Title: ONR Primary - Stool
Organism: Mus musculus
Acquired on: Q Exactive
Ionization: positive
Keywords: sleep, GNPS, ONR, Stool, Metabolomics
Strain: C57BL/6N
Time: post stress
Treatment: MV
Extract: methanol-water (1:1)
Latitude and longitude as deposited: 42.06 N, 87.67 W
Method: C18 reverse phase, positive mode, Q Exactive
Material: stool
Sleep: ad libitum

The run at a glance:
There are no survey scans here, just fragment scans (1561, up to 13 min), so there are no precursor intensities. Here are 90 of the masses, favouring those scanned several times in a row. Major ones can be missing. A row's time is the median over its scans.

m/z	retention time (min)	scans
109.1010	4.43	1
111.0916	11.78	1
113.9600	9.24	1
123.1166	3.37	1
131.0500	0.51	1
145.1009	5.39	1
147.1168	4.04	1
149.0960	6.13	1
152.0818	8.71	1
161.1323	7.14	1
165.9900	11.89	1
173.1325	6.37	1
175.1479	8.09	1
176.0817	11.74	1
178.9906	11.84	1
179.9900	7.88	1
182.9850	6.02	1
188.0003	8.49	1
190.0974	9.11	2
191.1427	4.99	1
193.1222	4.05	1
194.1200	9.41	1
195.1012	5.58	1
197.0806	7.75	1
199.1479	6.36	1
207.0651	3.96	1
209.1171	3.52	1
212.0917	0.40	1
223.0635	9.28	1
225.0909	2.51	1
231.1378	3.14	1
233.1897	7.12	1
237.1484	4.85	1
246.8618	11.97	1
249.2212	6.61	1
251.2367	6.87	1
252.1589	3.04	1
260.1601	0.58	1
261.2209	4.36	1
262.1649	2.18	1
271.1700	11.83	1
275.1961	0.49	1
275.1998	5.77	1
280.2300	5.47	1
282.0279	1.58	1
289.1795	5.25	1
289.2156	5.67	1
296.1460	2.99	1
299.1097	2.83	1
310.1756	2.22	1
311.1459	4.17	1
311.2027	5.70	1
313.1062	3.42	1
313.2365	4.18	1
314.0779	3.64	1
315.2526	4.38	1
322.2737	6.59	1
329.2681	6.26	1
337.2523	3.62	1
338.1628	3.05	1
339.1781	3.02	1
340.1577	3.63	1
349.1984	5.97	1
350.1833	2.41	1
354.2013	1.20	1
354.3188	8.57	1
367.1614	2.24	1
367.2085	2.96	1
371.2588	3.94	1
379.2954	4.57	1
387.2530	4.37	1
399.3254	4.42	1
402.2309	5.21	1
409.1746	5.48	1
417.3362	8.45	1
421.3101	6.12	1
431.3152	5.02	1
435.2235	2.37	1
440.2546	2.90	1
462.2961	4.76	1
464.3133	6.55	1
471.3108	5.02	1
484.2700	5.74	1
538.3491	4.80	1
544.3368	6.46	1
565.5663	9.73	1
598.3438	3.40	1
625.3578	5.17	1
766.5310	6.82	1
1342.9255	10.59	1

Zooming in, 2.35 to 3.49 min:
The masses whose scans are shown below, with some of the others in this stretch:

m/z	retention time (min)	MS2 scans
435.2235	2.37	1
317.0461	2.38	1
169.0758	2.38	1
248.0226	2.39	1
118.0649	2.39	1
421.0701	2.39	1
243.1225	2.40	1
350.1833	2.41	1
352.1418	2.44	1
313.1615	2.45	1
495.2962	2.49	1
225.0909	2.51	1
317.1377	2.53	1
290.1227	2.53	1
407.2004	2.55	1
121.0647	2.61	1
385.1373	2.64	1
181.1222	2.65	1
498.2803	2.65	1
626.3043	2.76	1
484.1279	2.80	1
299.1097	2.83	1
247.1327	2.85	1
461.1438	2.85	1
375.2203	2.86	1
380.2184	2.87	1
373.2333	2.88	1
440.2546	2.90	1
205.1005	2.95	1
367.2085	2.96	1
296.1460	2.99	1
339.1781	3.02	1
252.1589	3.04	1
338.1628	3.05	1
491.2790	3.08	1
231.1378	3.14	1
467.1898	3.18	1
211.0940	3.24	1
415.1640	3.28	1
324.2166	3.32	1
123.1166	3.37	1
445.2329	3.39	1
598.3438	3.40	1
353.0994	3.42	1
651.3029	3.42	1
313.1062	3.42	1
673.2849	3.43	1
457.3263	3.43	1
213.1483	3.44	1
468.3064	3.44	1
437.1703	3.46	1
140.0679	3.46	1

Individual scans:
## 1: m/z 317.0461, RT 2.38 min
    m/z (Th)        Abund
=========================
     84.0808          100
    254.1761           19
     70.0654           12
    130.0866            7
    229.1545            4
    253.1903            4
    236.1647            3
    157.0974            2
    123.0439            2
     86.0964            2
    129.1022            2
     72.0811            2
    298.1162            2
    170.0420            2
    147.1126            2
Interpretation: By mass alone: 84.0808 C5H10N+, 70.0654 C4H8N+. Possible markers: 84.0808 (lysine or pipecolate immonium).

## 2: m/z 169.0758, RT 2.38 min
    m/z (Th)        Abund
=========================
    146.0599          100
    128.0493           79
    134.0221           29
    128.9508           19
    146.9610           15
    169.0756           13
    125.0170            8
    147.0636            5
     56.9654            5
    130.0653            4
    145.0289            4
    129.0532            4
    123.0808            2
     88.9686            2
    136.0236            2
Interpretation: Reads as calcium adduct ion (CaC5H13N4+).

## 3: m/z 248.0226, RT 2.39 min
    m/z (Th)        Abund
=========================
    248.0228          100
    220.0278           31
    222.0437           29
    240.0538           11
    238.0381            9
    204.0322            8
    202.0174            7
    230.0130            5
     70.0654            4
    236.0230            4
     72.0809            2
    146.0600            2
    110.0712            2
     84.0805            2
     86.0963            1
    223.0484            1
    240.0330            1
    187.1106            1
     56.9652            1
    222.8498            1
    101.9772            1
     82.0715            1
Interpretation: Reads as calcium adduct ion (CaC10H10NO4+).

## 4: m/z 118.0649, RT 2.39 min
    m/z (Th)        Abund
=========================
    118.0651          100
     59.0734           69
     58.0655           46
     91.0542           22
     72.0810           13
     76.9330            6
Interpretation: Ion formula C8H8N+; adduct and structure open.

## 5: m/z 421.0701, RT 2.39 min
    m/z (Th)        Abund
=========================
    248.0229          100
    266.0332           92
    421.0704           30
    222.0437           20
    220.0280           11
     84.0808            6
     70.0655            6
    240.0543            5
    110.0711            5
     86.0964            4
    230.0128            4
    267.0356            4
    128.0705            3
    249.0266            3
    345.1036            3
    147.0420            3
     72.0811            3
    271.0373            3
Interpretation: By mass alone: 84.0808 C5H10N+, 70.0655 C4H8N+.

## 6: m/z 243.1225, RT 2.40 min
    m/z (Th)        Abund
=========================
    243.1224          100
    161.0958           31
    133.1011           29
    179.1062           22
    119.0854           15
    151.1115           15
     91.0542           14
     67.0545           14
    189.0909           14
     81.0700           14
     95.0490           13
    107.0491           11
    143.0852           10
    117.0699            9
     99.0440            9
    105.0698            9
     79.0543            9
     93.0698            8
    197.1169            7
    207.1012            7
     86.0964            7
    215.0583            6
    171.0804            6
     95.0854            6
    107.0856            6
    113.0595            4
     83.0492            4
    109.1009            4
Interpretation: Losses from the precursor: CH2O2 to 197.1169, 3 H2O to 189.0909, CH2O2 + H2O to 179.1062, C6H10O5 to 81.0700. By mass alone: 151.1115 C10H15O+, 133.1011 C10H13+, 119.0854 C9H11+, 113.0595 C6H9O2+, 109.1009 C8H13+, 107.0856 C8H11+, 107.0491 C7H7O+, 105.0698 C8H9+, 99.0440 C5H7O2+, 95.0854 C7H11+, 95.0490 C6H7O+, 93.0698 C7H9+, 91.0542 C7H7+, 86.0964 C5H12N+, 83.0492 C5H7O+, 81.0700 C6H9+, 79.0543 C6H7+, 67.0545 C5H7+. Possible markers: 91.0542 (benzyl or tropylium), 86.0964 (leucine or isoleucine immonium).

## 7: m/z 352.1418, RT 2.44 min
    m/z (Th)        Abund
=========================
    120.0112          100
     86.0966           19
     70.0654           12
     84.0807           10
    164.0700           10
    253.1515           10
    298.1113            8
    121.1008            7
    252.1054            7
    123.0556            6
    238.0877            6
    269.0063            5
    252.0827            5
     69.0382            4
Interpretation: C14H26NO7S+; most likely C14H25NO7S as [M+H]+. No structure assigned. A better scan would help confirm this.
Annotated peaks: 70.0654: C4H8N+; 84.0807: C5H10N+; 86.0966: C5H12N+; 120.0112: C3H6NO2S+; 121.1008: C9H13+; 164.0700: C9H10NO2+; 252.1054: C13H18NO2S+; 298.1113: C14H20NO4S+ loss of 3 H2O

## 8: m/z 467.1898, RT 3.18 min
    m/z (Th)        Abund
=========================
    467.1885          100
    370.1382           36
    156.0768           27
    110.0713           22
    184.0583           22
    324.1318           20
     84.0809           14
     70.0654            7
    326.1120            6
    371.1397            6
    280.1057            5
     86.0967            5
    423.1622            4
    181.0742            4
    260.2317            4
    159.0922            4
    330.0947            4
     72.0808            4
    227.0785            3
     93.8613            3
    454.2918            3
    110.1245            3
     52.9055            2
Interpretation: By mass alone: 159.0922 C10H11N2+, 156.0768 C6H10N3O2+, 110.0713 C5H8N3+, 86.0967 C5H12N+, 84.0809 C5H10N+, 72.0808 C4H10N+, 70.0654 C4H8N+. Possible markers: 110.0713 (histidine immonium), 84.0809 (lysine or pipecolate immonium), 70.0654 (proline immonium).

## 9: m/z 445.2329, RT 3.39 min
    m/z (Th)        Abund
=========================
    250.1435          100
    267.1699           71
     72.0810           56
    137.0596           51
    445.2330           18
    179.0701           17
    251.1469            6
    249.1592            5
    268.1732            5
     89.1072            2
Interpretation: Tentatively JBIR-94, COc1cc(CCC(=O)NCCCCNC(=O)CCc2ccc(O)c(OC)c2)ccc1O (C24H32N2O6, [M+H]+). Class: Phenols.
Annotated peaks: 72.0810: C4H10N+; 137.0596: C8H9O2+; 179.0701: C10H11O3+; 249.1592: C14H21N2O2+ loss of C10H12O4; 250.1435: C14H20NO3+ loss of C10H13NO3; 267.1699: C14H23N2O3+ loss of C10H10O3; 445.2330: precursor
Ranked candidates for C24H32N2O6 [M+H]+: JBIR-94, COc1cc(CCC(=O)NCCCCNC(=O)CCc2ccc(O)c(OC)c2)ccc1O (0.70); none of these (0.30)

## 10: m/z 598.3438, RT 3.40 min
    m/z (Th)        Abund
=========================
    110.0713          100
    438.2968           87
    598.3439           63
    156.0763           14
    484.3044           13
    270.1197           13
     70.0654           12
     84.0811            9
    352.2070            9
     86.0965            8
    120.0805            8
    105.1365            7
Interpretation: Tentative formulas, best first: C28H48N5O9+ 0.17. By mass alone: 156.0763 C6H10N3O2+, 120.0805 C8H10N+, 110.0713 C5H8N3+, 86.0965 C5H12N+, 84.0811 C5H10N+, 70.0654 C4H8N+. Possible markers: 110.0713 (histidine immonium).

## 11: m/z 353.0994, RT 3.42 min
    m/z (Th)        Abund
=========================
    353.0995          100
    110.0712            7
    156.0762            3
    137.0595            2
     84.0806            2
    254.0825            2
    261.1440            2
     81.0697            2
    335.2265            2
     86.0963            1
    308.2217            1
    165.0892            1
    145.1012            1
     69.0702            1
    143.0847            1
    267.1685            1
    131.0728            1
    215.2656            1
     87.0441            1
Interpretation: By mass alone: 156.0762 C6H10N3O2+, 145.1012 C11H13+, 110.0712 C5H8N3+, 87.0441 C4H7O2+, 86.0963 C5H12N+, 84.0806 C5H10N+, 81.0697 C6H9+, 69.0702 C5H9+. Possible markers: 110.0712 (histidine immonium), 86.0963 (leucine or isoleucine immonium), 84.0806 (lysine or pipecolate immonium).

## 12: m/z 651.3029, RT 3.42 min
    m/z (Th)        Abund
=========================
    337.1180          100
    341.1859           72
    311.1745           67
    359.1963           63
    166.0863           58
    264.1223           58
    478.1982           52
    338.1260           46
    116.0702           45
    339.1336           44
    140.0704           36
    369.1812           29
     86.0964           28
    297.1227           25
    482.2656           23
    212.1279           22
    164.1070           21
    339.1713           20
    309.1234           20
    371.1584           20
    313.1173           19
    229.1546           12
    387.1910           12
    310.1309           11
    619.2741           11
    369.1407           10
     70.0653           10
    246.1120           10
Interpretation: C34H43N4O9+; most likely C34H42N4O9 as [M+H]+. No structure assigned. A better scan would help confirm this.
Annotated peaks: 70.0653: C4H8N+; 86.0964: C5H12N+; 116.0702: C5H10NO2+; 140.0704: C7H10NO2+; 164.1070: C10H14NO+; 166.0863: C9H12NO2+; 212.1279: C11H18NO3+; 229.1546: C11H21N2O3+; 246.1120: C14H16NO3+; 264.1223: C14H18NO4+; 297.1227: C17H17N2O3+; 309.1234: C18H17N2O3+; 310.1309: C18H18N2O3+•; 311.1745: C19H23N2O2+; 313.1173: C17H17N2O4+; 337.1180: C19H17N2O4+; 338.1260: C19H18N2O4+•; 339.1336: C19H19N2O4+; 339.1713: C20H23N2O3+; 341.1859: C20H25N2O3+; 359.1963: C20H27N2O4+; 369.1407: C15H21N4O7+; 369.1812: C21H25N2O4+; 371.1584: C20H23N2O5+; 387.1910: C21H27N2O5+; 478.1982: C26H28N3O6+ loss of C8H15NO3; 482.2656: C27H36N3O5+ loss of C7H7NO4; 619.2741: C33H39N4O8+ loss of CH4O

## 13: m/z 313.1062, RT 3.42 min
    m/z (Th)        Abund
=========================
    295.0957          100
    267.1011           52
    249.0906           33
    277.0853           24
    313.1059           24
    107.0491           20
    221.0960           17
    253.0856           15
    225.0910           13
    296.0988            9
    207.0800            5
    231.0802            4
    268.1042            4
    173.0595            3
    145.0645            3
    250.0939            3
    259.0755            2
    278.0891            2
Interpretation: C18H17O5+; most likely C18H16O5 as [M+H]+. No structure assigned.
Annotated peaks: 107.0491: C7H7O+; 207.0800: C15H11O+ loss of C3H6O4; 221.0960: C16H13O+ loss of C2H4O4; 225.0910: C15H13O2+ loss of C3H4O3; 231.0802: C17H11O+; 249.0906: C17H13O2+ loss of CH2O2 + H2O; 253.0856: C16H13O3+ loss of C2H4O2; 267.1011: C17H15O3+ loss of CH2O2; 277.0853: C18H13O3+ loss of 2 H2O; 295.0957: C18H15O4+ loss of H2O; 313.1059: precursor

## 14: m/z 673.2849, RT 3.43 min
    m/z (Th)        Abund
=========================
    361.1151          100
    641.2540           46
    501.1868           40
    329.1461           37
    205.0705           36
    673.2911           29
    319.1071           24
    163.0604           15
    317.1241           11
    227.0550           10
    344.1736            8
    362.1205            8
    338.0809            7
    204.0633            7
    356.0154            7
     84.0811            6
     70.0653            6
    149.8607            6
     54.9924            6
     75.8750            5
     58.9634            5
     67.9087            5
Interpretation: Comes out with scan 12, and the two masses fit one molecule, C34H42N4O9, as [M+H]+ there and [M+Na]+ here. That would make the ion C34H42N4NaO9+.
Annotated peaks: 70.0653: C4H8N+; 84.0811: C5H10N+; 204.0633: C9H11NNaO3+; 227.0550: C10H11O6+; 319.1071: C19H15N2O3+; 338.0809: C22H12NO3+; 344.1736: C20H23N3NaO+; 673.2911: precursor

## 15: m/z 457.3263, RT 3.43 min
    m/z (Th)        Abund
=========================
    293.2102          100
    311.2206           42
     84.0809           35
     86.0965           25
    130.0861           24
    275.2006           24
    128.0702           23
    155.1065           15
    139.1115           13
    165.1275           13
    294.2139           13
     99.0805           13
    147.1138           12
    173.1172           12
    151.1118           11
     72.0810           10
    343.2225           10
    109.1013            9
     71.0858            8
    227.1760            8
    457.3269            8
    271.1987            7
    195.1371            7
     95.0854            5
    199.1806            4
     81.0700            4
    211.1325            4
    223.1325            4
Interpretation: Ion formula probably C24H45N2O6+. A better scan would help confirm this.
Annotated peaks: 71.0858: C5H11+; 72.0810: C4H10N+; 81.0700: C6H9+; 84.0809: C5H10N+; 86.0965: C5H12N+; 95.0854: C7H11+; 99.0805: C6H11O+; 109.1013: C8H13+; 128.0702: C6H10NO2+; 130.0861: C6H12NO2+; 139.1115: C9H15O+; 151.1118: C10H15O+; 155.1065: C9H15O2+; 165.1275: C11H17O+; 173.1172: C9H17O3+; 195.1371: C12H19O2+; 199.1806: C11H23N2O+; 211.1325: C12H19O3+; 223.1325: C13H19O3+; 227.1760: C12H23N2O2+; 293.2102: C18H29O3+ loss of C6H16N2O3; 311.2206: C18H31O4+ loss of C6H14N2O2; 343.2225: C17H31N2O5+ loss of C7H14O; 457.3269: precursor

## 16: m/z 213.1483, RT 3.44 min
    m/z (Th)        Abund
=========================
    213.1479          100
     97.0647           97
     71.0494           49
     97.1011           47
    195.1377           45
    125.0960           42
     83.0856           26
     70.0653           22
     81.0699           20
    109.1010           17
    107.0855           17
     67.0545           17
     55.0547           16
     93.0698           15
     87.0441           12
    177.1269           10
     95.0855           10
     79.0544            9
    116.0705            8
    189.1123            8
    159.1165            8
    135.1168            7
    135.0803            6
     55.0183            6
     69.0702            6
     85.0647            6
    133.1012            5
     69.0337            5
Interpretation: Losses from the precursor: H2O to 195.1377, 2 H2O to 177.1269. By mass alone: 135.1168 C10H15+, 125.0960 C8H13O+, 109.1010 C8H13+, 107.0855 C8H11+, 97.1011 C7H13+, 97.0647 C6H9O+, 95.0855 C7H11+, 93.0698 C7H9+, 87.0441 C4H7O2+, 85.0647 C5H9O+, 83.0856 C6H11+, 81.0699 C6H9+, 79.0544 C6H7+, 71.0494 C4H7O+, 69.0702 C5H9+, 69.0337 C4H5O+, 67.0545 C5H7+, 55.0547 C4H7+, 55.0183 C3H3O+.

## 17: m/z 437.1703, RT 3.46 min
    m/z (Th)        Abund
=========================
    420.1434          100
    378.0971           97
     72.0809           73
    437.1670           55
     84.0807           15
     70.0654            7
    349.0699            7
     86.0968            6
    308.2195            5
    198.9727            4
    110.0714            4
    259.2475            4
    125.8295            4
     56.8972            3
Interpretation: Tentative formulas, best first: C24H25N2O6+ 0.70; C16H29N4O8S+ 0.26. Assuming C24H25N2O6+: peaks explained: 420.1434 C24H22NO6+, 378.0971 C21H16NO6+, 349.0699 C20H13O6+, 86.0968 C5H12N+, 84.0807 C5H10N+, 72.0809 C4H10N+, 70.0654 C4H8N+. Losses from the precursor: NH3 to 420.1434, C3H9N to 378.0971.

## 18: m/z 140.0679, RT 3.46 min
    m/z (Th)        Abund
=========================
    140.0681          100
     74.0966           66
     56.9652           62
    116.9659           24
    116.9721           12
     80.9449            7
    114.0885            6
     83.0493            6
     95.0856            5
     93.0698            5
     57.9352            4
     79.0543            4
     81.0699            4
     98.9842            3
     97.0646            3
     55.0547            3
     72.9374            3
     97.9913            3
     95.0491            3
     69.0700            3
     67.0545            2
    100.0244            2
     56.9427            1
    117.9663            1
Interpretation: Ion formula probably C5H11NNaO2+. The call may need more than this one scan. Much of the strong signal is not assigned to this ion.

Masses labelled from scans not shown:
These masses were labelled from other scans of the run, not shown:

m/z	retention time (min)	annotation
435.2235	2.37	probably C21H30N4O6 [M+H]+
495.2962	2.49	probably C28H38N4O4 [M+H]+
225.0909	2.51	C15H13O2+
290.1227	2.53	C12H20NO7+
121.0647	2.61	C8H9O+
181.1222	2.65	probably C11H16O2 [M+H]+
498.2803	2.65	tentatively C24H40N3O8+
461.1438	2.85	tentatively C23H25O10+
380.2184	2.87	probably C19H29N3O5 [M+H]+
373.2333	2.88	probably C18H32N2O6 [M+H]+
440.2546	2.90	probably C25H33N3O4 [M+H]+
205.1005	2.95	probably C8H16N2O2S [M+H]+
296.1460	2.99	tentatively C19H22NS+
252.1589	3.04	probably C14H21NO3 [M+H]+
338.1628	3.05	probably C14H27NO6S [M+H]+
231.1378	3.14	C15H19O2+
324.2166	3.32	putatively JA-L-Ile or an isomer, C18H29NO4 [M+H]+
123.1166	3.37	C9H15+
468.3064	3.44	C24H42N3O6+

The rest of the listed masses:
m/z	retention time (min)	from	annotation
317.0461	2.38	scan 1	not assigned
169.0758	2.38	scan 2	probably a calcium adduct ion
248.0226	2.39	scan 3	probably a calcium adduct ion
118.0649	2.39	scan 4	probably C8H8N+
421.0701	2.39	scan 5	not assigned
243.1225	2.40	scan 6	not assigned
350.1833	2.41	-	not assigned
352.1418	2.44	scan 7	probably C14H25NO7S [M+H]+
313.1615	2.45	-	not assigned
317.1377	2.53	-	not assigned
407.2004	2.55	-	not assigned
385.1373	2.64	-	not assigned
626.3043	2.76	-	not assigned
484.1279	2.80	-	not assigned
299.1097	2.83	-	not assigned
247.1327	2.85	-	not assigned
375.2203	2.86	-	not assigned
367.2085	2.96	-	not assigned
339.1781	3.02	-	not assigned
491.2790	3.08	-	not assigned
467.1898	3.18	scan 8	not assigned
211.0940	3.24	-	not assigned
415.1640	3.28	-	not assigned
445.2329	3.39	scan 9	tentatively JBIR-94, C24H32N2O6 [M+H]+
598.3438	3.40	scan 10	not assigned
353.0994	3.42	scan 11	not assigned
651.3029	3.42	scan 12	probably C34H42N4O9 [M+H]+
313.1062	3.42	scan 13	probably C18H16O5 [M+H]+
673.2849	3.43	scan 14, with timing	probably [M+Na]+ of the molecule that gives 651.3029 (C34H42N4O9)
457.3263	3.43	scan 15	tentatively C24H45N2O6+
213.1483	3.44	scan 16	not assigned
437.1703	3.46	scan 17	not assigned
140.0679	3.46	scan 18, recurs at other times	tentatively C5H11NNaO2+ (the spectrum may be mixed) (perhaps background, or a peak's tail)

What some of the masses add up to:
- At 3.42 min, 2 masses probably come from one molecule, C34H42N4O9: 651.3029 [M+H]+ and 673.2849 [M+Na]+.